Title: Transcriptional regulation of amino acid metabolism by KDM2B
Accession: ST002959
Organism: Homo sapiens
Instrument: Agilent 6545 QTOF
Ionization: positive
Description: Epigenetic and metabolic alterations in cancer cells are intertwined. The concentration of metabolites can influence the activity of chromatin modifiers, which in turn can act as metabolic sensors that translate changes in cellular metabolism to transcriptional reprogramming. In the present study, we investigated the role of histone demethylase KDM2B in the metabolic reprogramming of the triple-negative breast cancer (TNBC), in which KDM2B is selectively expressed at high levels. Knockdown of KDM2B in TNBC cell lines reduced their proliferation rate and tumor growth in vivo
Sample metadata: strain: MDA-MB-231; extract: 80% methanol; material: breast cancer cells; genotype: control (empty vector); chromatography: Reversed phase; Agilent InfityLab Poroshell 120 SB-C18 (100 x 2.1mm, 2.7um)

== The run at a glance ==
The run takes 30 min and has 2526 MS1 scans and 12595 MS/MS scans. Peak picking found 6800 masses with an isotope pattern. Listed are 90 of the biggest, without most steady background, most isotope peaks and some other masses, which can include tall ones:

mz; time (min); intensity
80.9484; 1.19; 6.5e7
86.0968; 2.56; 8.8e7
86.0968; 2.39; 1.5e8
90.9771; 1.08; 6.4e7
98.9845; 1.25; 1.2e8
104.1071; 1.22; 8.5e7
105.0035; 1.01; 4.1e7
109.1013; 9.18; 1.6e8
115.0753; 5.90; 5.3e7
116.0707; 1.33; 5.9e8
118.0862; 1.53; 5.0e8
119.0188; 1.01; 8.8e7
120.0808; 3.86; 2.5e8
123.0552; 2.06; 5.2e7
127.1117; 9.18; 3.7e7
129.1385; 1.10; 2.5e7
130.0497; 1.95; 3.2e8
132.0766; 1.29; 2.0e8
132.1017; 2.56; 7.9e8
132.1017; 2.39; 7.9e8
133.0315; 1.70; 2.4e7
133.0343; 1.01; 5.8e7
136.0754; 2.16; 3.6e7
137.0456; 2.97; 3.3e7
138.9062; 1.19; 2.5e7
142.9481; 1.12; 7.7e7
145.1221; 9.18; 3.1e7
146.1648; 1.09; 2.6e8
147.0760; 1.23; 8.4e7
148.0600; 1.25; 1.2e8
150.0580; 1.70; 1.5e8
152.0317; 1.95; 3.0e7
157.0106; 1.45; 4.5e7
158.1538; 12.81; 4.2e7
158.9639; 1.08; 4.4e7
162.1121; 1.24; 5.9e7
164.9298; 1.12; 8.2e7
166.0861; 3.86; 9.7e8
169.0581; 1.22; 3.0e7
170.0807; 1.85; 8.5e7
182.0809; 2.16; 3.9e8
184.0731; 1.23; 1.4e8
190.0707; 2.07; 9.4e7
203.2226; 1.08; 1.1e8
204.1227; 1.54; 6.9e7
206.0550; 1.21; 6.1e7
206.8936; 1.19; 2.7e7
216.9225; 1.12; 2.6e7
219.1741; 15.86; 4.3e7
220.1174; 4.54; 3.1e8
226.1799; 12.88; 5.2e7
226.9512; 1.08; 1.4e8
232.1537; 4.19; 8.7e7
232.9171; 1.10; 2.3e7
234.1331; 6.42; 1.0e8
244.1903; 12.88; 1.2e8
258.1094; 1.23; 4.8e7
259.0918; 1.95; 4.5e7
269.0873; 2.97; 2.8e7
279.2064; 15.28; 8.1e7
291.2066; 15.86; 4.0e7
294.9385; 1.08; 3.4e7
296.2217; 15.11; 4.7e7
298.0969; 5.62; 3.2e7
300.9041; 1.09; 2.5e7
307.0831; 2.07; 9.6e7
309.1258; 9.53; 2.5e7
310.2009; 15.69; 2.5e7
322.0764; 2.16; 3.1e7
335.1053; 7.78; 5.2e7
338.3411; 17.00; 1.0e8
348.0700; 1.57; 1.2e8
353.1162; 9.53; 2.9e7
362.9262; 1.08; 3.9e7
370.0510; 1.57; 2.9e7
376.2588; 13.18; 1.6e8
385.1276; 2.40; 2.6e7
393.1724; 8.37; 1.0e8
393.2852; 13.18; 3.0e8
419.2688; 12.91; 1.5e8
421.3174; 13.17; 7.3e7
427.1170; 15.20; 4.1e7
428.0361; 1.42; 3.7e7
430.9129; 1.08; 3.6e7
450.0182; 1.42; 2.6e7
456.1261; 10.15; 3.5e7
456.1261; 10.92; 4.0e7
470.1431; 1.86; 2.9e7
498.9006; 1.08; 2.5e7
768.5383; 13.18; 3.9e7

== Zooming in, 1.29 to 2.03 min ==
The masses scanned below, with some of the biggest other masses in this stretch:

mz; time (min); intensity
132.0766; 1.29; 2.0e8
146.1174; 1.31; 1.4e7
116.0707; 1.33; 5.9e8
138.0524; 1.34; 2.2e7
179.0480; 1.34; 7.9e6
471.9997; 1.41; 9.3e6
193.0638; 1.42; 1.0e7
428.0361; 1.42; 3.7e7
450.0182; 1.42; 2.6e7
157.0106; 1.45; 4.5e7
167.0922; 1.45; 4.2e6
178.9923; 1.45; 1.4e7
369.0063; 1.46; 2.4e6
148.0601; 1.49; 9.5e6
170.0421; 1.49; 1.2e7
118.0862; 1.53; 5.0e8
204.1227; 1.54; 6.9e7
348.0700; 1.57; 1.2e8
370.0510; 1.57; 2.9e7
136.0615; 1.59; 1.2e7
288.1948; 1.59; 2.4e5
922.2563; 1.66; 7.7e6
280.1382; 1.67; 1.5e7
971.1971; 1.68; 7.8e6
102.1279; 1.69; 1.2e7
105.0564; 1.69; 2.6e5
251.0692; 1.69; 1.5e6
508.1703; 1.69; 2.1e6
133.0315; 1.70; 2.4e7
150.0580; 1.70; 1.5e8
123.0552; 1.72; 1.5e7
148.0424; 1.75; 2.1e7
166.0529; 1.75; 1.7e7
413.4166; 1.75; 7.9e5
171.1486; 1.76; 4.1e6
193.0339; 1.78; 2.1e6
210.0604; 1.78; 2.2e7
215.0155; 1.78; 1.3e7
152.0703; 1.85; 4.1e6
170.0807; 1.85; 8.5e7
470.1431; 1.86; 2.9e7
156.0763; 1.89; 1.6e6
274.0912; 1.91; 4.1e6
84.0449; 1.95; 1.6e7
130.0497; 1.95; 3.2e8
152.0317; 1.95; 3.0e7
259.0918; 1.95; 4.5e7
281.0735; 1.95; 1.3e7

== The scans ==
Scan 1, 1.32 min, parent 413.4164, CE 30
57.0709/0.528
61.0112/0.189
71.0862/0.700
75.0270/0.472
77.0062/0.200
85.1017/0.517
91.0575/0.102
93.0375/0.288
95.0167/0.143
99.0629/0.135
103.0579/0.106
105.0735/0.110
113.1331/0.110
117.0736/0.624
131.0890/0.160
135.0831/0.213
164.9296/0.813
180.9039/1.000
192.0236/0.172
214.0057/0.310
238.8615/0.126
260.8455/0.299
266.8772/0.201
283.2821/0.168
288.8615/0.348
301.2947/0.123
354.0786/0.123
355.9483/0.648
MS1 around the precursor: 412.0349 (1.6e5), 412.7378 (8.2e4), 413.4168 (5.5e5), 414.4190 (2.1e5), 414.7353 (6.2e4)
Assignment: Small ions: 113.1331 C8H17+, 85.1017 C6H13+, 71.0862 C5H11+. No formula scored well. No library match.

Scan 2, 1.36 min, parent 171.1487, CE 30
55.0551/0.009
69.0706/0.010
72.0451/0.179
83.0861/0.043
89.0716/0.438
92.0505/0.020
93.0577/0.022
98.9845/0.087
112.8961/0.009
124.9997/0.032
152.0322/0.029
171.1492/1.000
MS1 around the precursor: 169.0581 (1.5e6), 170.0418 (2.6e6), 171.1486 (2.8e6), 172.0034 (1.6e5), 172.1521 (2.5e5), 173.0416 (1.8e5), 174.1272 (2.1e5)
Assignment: [M+H]+ of C9H18N2O; best candidate, uncertain: 3-Cyclohexyl-1,1-dimethylurea, CN(C)C(=O)NC1CCCCC1.
Chance of each structure for C9H18N2O [M+H]+:
- 3-Cyclohexyl-1,1-dimethylurea, CN(C)C(=O)NC1CCCCC1: 0.64
- something else: 0.36
Annotated peaks:
- 171.1492 = C9H19N2O+ (precursor)
- 92.0505 = C6H6N+
- 89.0716 = C3H9N2O+ (loss of C6H10)
- 83.0861 = C6H11+ (loss of C3H8N2O)
- 72.0451 = C3H6NO+ (loss of C6H13N)

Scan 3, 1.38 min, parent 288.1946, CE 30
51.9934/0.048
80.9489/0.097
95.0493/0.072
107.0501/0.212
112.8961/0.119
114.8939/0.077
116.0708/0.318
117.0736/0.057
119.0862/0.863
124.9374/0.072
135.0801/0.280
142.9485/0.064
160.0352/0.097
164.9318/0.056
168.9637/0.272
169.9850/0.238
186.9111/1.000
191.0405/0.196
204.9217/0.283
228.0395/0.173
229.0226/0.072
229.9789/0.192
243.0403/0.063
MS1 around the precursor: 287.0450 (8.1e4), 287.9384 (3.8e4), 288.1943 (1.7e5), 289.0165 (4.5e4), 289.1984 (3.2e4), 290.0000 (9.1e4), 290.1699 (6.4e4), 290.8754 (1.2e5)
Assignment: Ion formula probably C18H26NO2+. Some main peaks are unassigned, so the spectrum may be mixed.

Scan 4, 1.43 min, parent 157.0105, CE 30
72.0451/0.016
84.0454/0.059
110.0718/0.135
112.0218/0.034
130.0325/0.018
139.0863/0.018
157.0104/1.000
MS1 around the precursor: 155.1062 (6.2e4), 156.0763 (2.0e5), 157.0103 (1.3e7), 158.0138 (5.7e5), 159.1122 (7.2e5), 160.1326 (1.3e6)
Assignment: No formula scored well. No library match.

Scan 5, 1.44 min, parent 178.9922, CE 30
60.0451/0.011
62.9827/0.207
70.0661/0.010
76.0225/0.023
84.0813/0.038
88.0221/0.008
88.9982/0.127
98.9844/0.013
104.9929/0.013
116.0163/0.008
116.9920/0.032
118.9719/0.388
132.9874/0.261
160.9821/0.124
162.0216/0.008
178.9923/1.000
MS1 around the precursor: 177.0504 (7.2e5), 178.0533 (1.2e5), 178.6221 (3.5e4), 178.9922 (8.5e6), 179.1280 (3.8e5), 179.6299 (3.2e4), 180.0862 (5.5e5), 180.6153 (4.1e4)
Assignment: Losses from the precursor: H2O to 160.9821, CH2O2 to 132.9874, C2H4O2 to 118.9719. No formula scored well. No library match.

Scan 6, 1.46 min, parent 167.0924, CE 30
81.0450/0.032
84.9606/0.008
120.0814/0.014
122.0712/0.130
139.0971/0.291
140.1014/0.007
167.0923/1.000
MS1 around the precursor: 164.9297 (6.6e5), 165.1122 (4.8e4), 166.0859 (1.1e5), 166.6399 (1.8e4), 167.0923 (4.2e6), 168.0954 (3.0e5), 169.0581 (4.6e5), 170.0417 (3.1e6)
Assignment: Ion formula probably C7H11N4O+. The call may need more than this one scan.

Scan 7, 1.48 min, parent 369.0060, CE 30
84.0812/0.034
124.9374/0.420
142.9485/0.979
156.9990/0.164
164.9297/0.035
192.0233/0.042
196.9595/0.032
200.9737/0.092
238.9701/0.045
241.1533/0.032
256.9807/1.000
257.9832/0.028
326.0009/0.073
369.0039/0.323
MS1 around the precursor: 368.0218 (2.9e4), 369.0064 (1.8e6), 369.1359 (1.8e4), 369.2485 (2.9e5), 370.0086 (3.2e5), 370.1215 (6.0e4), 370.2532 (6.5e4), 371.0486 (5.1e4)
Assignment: Likely inorganic or metal-containing ion.

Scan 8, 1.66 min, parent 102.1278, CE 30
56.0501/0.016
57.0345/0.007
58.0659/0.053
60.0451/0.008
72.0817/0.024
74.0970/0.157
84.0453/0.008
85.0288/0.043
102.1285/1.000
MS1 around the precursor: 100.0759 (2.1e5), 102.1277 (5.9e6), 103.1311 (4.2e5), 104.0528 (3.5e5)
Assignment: Ion C6H16N+, likely [M+H]+ of C6H15N; structure open. Likely class: Organonitrogen compounds.
Chance of each structure for C6H15N [M+H]+:
- Triethylamine, CCN(CC)CC: 0.52
- hexylamine, CCCCCCN: 0.05
- something else: 0.43
Annotated peaks:
- 102.1285 = C6H16N+ (precursor)
- 74.0970 = C4H12N+ (loss of C2H4)
- 72.0817 = C4H10N+ (loss of C2H6)
- 58.0659 = C3H8N+ (loss of C3H8)

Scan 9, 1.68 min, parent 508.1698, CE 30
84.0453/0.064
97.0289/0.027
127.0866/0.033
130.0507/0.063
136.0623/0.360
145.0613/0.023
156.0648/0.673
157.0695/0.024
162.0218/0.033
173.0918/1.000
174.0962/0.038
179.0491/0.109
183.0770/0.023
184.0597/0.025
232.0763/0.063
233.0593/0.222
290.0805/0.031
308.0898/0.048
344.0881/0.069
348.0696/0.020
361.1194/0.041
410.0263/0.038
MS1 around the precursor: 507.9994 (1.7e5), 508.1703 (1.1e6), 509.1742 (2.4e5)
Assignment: Small ions: 136.0623 C5H6N5+, 130.0507 C5H8NO3+. Possible markers: 136.0623 (protonated adenine). No formula scored well. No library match.

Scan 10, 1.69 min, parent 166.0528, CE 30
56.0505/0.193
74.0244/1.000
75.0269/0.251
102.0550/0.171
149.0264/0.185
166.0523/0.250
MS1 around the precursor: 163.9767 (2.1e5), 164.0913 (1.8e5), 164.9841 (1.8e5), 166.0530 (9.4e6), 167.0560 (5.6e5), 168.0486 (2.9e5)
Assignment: C5H11NO3S, seen as [M+H]+. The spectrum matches Methionine sulfoxide, C(N)(CCS(C)=O)C(=O)O (MSI level 2). Stereochemistry is not determined. Belongs to Organic acids and derivatives / Carboxylic acids and derivatives.
Annotated peaks:
- 166.0523 = C5H12NO3S+ (precursor)
- 149.0264 = C5H9O3S+ (loss of NH3)
- 102.0550 = C4H8NO2+ (loss of CH4OS)
- 74.0244 = C2H4NO2+ (loss of C3H8OS)
- 56.0505 = C3H6N+ (loss of C2H6O3S)

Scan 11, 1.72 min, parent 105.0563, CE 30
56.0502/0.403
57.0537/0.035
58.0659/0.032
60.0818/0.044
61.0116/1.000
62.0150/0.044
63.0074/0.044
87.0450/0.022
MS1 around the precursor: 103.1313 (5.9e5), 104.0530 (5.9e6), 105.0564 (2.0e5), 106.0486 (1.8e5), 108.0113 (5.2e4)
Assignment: Ion C4H10NS+, likely [M+H]+ of C4H9NS; structure open. The selected precursor is its M+1 isotope peak.

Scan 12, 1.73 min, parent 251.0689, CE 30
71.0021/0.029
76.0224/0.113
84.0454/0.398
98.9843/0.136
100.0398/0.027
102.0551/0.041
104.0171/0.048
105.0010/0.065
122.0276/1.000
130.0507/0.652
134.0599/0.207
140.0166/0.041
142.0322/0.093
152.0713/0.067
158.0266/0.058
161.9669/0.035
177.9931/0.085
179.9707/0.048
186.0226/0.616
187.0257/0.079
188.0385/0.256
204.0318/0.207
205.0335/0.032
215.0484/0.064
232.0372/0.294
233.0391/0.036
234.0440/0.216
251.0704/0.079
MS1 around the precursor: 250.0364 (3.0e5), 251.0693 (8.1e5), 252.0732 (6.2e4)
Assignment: [M+H]+ of C8H14N2O5S. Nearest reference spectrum gamma-Glutamylcysteine, C(=O)(O)C(CS)NC(=O)CCC(N)C(=O)O; the fit is partial, so an isomer is as likely. Compound class: Carboxylic acids and derivatives.
Annotated peaks:
- 251.0704 = C8H15N2O5S+ (precursor)
- 234.0440 = C8H12NO5S+ (loss of NH3)
- 188.0385 = C7H10NO3S+ (loss of CH5NO2)
- 142.0322 = C6H8NOS+ (loss of C2H7NO4)
- 130.0507 = C5H8NO3+ (loss of C3H7NO2S)
- 122.0276 = C3H8NO2S+ (loss of C5H7NO3)
- 105.0010 = C3H5O2S+ (loss of C5H10N2O3)
- 102.0551 = C4H8NO2+ (loss of C4H7NO3S)
- 84.0454 = C4H6NO+ (loss of C4H9NO4S)
- 76.0224 = C2H6NS+ (loss of C6H9NO5)

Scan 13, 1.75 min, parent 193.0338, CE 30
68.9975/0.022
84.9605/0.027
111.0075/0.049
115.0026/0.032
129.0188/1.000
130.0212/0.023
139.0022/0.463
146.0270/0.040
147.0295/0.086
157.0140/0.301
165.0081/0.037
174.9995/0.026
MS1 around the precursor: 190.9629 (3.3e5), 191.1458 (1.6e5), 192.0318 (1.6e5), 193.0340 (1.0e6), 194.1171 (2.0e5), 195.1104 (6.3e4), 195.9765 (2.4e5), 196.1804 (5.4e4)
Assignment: Putatively Citric acid (C6H8O7, [M+H]+): O=C(O)CC(O)(CC(=O)O)C(=O)O. Class: Organic acids and derivatives / Carboxylic acids and derivatives.
Annotated peaks:
- 157.0140 = C6H5O5+ (loss of 2 H2O)
- 147.0295 = C5H7O5+ (loss of CH2O2)
- 129.0188 = C5H5O4+ (loss of CH2O2 + H2O)
- 115.0026 = C4H3O4+ (loss of C2H6O3)
- 111.0075 = C5H3O3+
- 68.9975 = C3HO2+ (loss of C3H8O5)

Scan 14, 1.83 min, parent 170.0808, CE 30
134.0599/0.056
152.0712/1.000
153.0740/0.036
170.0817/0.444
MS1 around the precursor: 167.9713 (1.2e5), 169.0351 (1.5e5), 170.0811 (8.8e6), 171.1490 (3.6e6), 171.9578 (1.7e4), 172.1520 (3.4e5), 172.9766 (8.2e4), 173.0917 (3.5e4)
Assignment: Ion formula C8H12NO3+; adduct and structure open. Likely class: Pyridines and derivatives. May be an in-source fragment.
Annotated peaks:
- 170.0817 = C8H12NO3+ (precursor)
- 152.0712 = C8H10NO2+ (loss of H2O)
- 134.0599 = C8H8NO+ (loss of 2 H2O)

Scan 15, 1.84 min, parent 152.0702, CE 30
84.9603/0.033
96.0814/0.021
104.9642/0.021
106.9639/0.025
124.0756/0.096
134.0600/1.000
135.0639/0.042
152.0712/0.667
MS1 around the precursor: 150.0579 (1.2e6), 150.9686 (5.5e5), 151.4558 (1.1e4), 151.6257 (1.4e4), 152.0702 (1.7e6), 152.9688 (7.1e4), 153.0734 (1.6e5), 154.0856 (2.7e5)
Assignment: Ion formula C8H10NO2+; adduct and structure open.
Annotated peaks:
- 152.0712 = C8H10NO2+ (precursor)
- 134.0600 = C8H8NO+ (loss of H2O)
- 124.0756 = C7H10NO+ (loss of CO)

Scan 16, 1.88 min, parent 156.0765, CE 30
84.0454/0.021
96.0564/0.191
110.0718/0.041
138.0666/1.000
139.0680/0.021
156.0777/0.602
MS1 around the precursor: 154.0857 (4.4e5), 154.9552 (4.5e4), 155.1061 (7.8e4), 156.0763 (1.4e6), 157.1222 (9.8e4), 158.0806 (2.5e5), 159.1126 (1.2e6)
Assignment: Ion C6H10N3O2+, likely [M+H]+ of C6H9N3O2; structure open.
Chance of each structure for C6H9N3O2 [M+H]+:
- 3-(2-amino-1H-imidazol-5-yl)propanoic acid, Nc1ncc(CCC(=O)O)[nH]1: 0.23
- something else: 0.77
Annotated peaks:
- 156.0777 = C6H10N3O2+ (precursor)
- 138.0666 = C6H8N3O+ (loss of H2O)
- 110.0718 = C5H8N3+ (loss of CH2O2)
- 96.0564 = C4H6N3+ (loss of C2H4O2)

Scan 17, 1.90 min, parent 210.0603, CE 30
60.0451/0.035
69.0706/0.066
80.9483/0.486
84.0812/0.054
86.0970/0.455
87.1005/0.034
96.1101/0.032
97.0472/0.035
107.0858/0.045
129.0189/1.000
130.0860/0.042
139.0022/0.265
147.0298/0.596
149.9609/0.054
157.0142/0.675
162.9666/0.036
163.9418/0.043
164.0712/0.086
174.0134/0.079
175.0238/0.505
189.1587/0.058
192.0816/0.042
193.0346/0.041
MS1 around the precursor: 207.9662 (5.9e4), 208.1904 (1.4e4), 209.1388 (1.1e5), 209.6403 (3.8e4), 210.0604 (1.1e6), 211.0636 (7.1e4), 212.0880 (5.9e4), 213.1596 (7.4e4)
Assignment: Appears at about the same time as scan 13, and the two masses fit one molecule, C6H8O7, as [M+H]+ there and [M+NH4]+ here. So this ion is probably C6H12NO7+.
Annotated peaks:
- 193.0346 = C6H9O7+ (loss of NH3)
- 175.0238 = C6H7O6+ (loss of H2O + NH3)
- 157.0142 = C6H5O5+ (loss of 2 H2O + NH3)
- 147.0298 = C5H7O5+ (loss of CH5NO2)
- 129.0189 = C5H5O4+
- 69.0706 = C5H9+ (loss of CH3NO7)

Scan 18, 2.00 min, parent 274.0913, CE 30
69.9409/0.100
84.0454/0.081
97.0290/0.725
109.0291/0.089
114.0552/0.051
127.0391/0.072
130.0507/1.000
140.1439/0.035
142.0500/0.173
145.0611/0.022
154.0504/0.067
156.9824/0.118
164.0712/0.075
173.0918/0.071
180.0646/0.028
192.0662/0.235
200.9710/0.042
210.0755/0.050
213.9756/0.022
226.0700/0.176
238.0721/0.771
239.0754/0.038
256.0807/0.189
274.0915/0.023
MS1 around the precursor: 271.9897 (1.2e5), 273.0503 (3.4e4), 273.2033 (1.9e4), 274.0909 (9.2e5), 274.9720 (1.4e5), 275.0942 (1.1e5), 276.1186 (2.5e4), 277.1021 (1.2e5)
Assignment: Ion formula C11H16NO7+; adduct and structure open. Likely class: Carboxylic acids and derivatives.
Chance of each structure for C11H17NO8 [M+H-H2O]+:
- N-Fructosyl pyroglutamate, O=C(O)C1CCC(=O)N1CC1(O)OC(CO)C(O)C1O: 0.12
- O=C(O)C1CCC(=O)N1CC1(O)OCC(O)C(O)C1O: 0.07
- O=C(CN1C(=O)CCC1C(=O)O)C(O)C(O)C(O)CO: 0.04
- something else: 0.77
Annotated peaks:
- 274.0915 = C11H16NO7+ (precursor)
- 238.0721 = C11H12NO5+ (loss of 2 H2O)
- 192.0662 = C10H10NO3+
- 164.0712 = C9H10NO2+ (loss of C2H6O5)
- 154.0504 = C7H8NO3+ (loss of C4H8O4)
- 142.0500 = C6H8NO3+ (loss of C5H8O4)
- 130.0507 = C5H8NO3+ (loss of C6H8O4)
- 127.0391 = C6H7O3+ (loss of C5H9NO4)
- 114.0552 = C5H8NO2+ (loss of C6H8O5)
- 109.0291 = C6H5O2+ (loss of C5H11NO5)
- 97.0290 = C5H5O2+ (loss of C6H11NO5)
- 84.0454 = C4H6NO+ (loss of C7H10O6)

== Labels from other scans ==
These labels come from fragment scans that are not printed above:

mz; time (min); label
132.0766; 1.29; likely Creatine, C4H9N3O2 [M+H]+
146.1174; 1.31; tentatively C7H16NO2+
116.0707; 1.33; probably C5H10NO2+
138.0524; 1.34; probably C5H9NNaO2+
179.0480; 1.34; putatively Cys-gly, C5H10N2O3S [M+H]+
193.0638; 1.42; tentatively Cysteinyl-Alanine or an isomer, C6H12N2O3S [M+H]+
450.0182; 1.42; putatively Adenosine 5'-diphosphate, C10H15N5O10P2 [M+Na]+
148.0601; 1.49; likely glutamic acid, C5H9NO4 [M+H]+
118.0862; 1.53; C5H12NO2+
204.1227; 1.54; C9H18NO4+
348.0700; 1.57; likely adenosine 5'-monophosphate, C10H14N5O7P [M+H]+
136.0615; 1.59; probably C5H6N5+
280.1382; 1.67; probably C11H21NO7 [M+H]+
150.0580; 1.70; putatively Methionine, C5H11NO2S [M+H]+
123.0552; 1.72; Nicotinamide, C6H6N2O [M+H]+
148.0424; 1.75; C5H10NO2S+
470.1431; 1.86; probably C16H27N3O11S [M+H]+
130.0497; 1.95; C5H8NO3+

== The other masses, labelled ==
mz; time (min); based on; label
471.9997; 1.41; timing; probably [M+2Na-H]+ of the molecule that gives 450.0182 (putatively Adenosine 5'-diphosphate)
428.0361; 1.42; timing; probably [M+H]+ of the molecule that gives 450.0182 (putatively Adenosine 5'-diphosphate)
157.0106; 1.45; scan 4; unknown
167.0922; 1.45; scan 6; tentatively C7H11N4O+
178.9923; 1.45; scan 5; unknown
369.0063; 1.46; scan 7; probably an inorganic or metal-containing ion
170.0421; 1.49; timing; probably [M+Na]+ of the molecule that gives 148.0601 (likely glutamic acid)
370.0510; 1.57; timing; probably [M+Na]+ of the molecule that gives 348.0700 (likely adenosine 5'-monophosphate)
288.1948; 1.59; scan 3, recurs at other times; tentatively C18H26NO2+ (the spectrum may be mixed) (perhaps background, or a peak's tail)
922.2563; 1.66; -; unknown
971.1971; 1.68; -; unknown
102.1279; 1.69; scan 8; probably C6H15N [M+H]+
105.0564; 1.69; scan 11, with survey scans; probably an isotope peak of 104.0530
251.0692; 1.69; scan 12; tentatively gamma-Glutamylcysteine or an isomer, C8H14N2O5S [M+H]+
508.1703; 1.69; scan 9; unknown
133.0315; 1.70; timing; probably [M+H-NH3]+ of the molecule that gives 150.0580 (putatively Methionine)
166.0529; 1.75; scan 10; putatively Methionine sulfoxide, C5H11NO3S [M+H]+
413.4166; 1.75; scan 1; unknown
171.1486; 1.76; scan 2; tentatively 3-Cyclohexyl-1,1-dimethylurea, C9H18N2O [M+H]+
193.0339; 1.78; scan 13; putatively Citric acid, C6H8O7 [M+H]+
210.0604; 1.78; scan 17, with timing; probably [M+NH4]+ of the molecule that gives 193.0339 (putatively Citric acid)
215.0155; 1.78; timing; probably [M+Na]+ of the molecule that gives 193.0339 (putatively Citric acid)
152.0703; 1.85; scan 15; C8H10NO2+
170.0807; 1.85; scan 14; C8H12NO3+
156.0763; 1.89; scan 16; probably C6H9N3O2 [M+H]+
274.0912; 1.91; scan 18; C11H16NO7+
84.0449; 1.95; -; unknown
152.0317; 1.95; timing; probably [M+Na]+ of the molecule that gives 130.0497 (C5H7NO3)
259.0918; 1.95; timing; probably [2M+H]+ of the molecule that gives 130.0497 (C5H7NO3)
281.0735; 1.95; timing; probably [2M+Na]+ of the molecule that gives 130.0497 (C5H7NO3)

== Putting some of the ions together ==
- At 1.42 min, 3 masses probably come from one molecule, putatively Adenosine 5'-diphosphate (C10H15N5O10P2): 450.0182 [M+Na]+, 428.0361 [M+H]+ and 471.9997 [M+2Na-H]+.
- At 1.49 min, 2 masses probably come from one molecule, likely glutamic acid (C5H9NO4): 148.0601 [M+H]+ and 170.0421 [M+Na]+.
- At 1.57 min, 2 masses probably come from one molecule, likely adenosine 5'-monophosphate (C10H14N5O7P): 348.0700 [M+H]+ and 370.0510 [M+Na]+.
- At 1.70 min, 2 masses probably come from one molecule, putatively Methionine (C5H11NO2S): 150.0580 [M+H]+ and 133.0315 [M+H-NH3]+.
- At 1.78 min, 3 masses probably come from one molecule, putatively Citric acid (C6H8O7): 193.0339 [M+H]+, 215.0155 [M+Na]+ and 210.0604 [M+NH4]+.
- At 1.95 min, 4 masses probably come from one molecule, C5H7NO3: 130.0497 [M+H]+, 152.0317 [M+Na]+, 259.0918 [2M+H]+ and 281.0735 [2M+Na]+.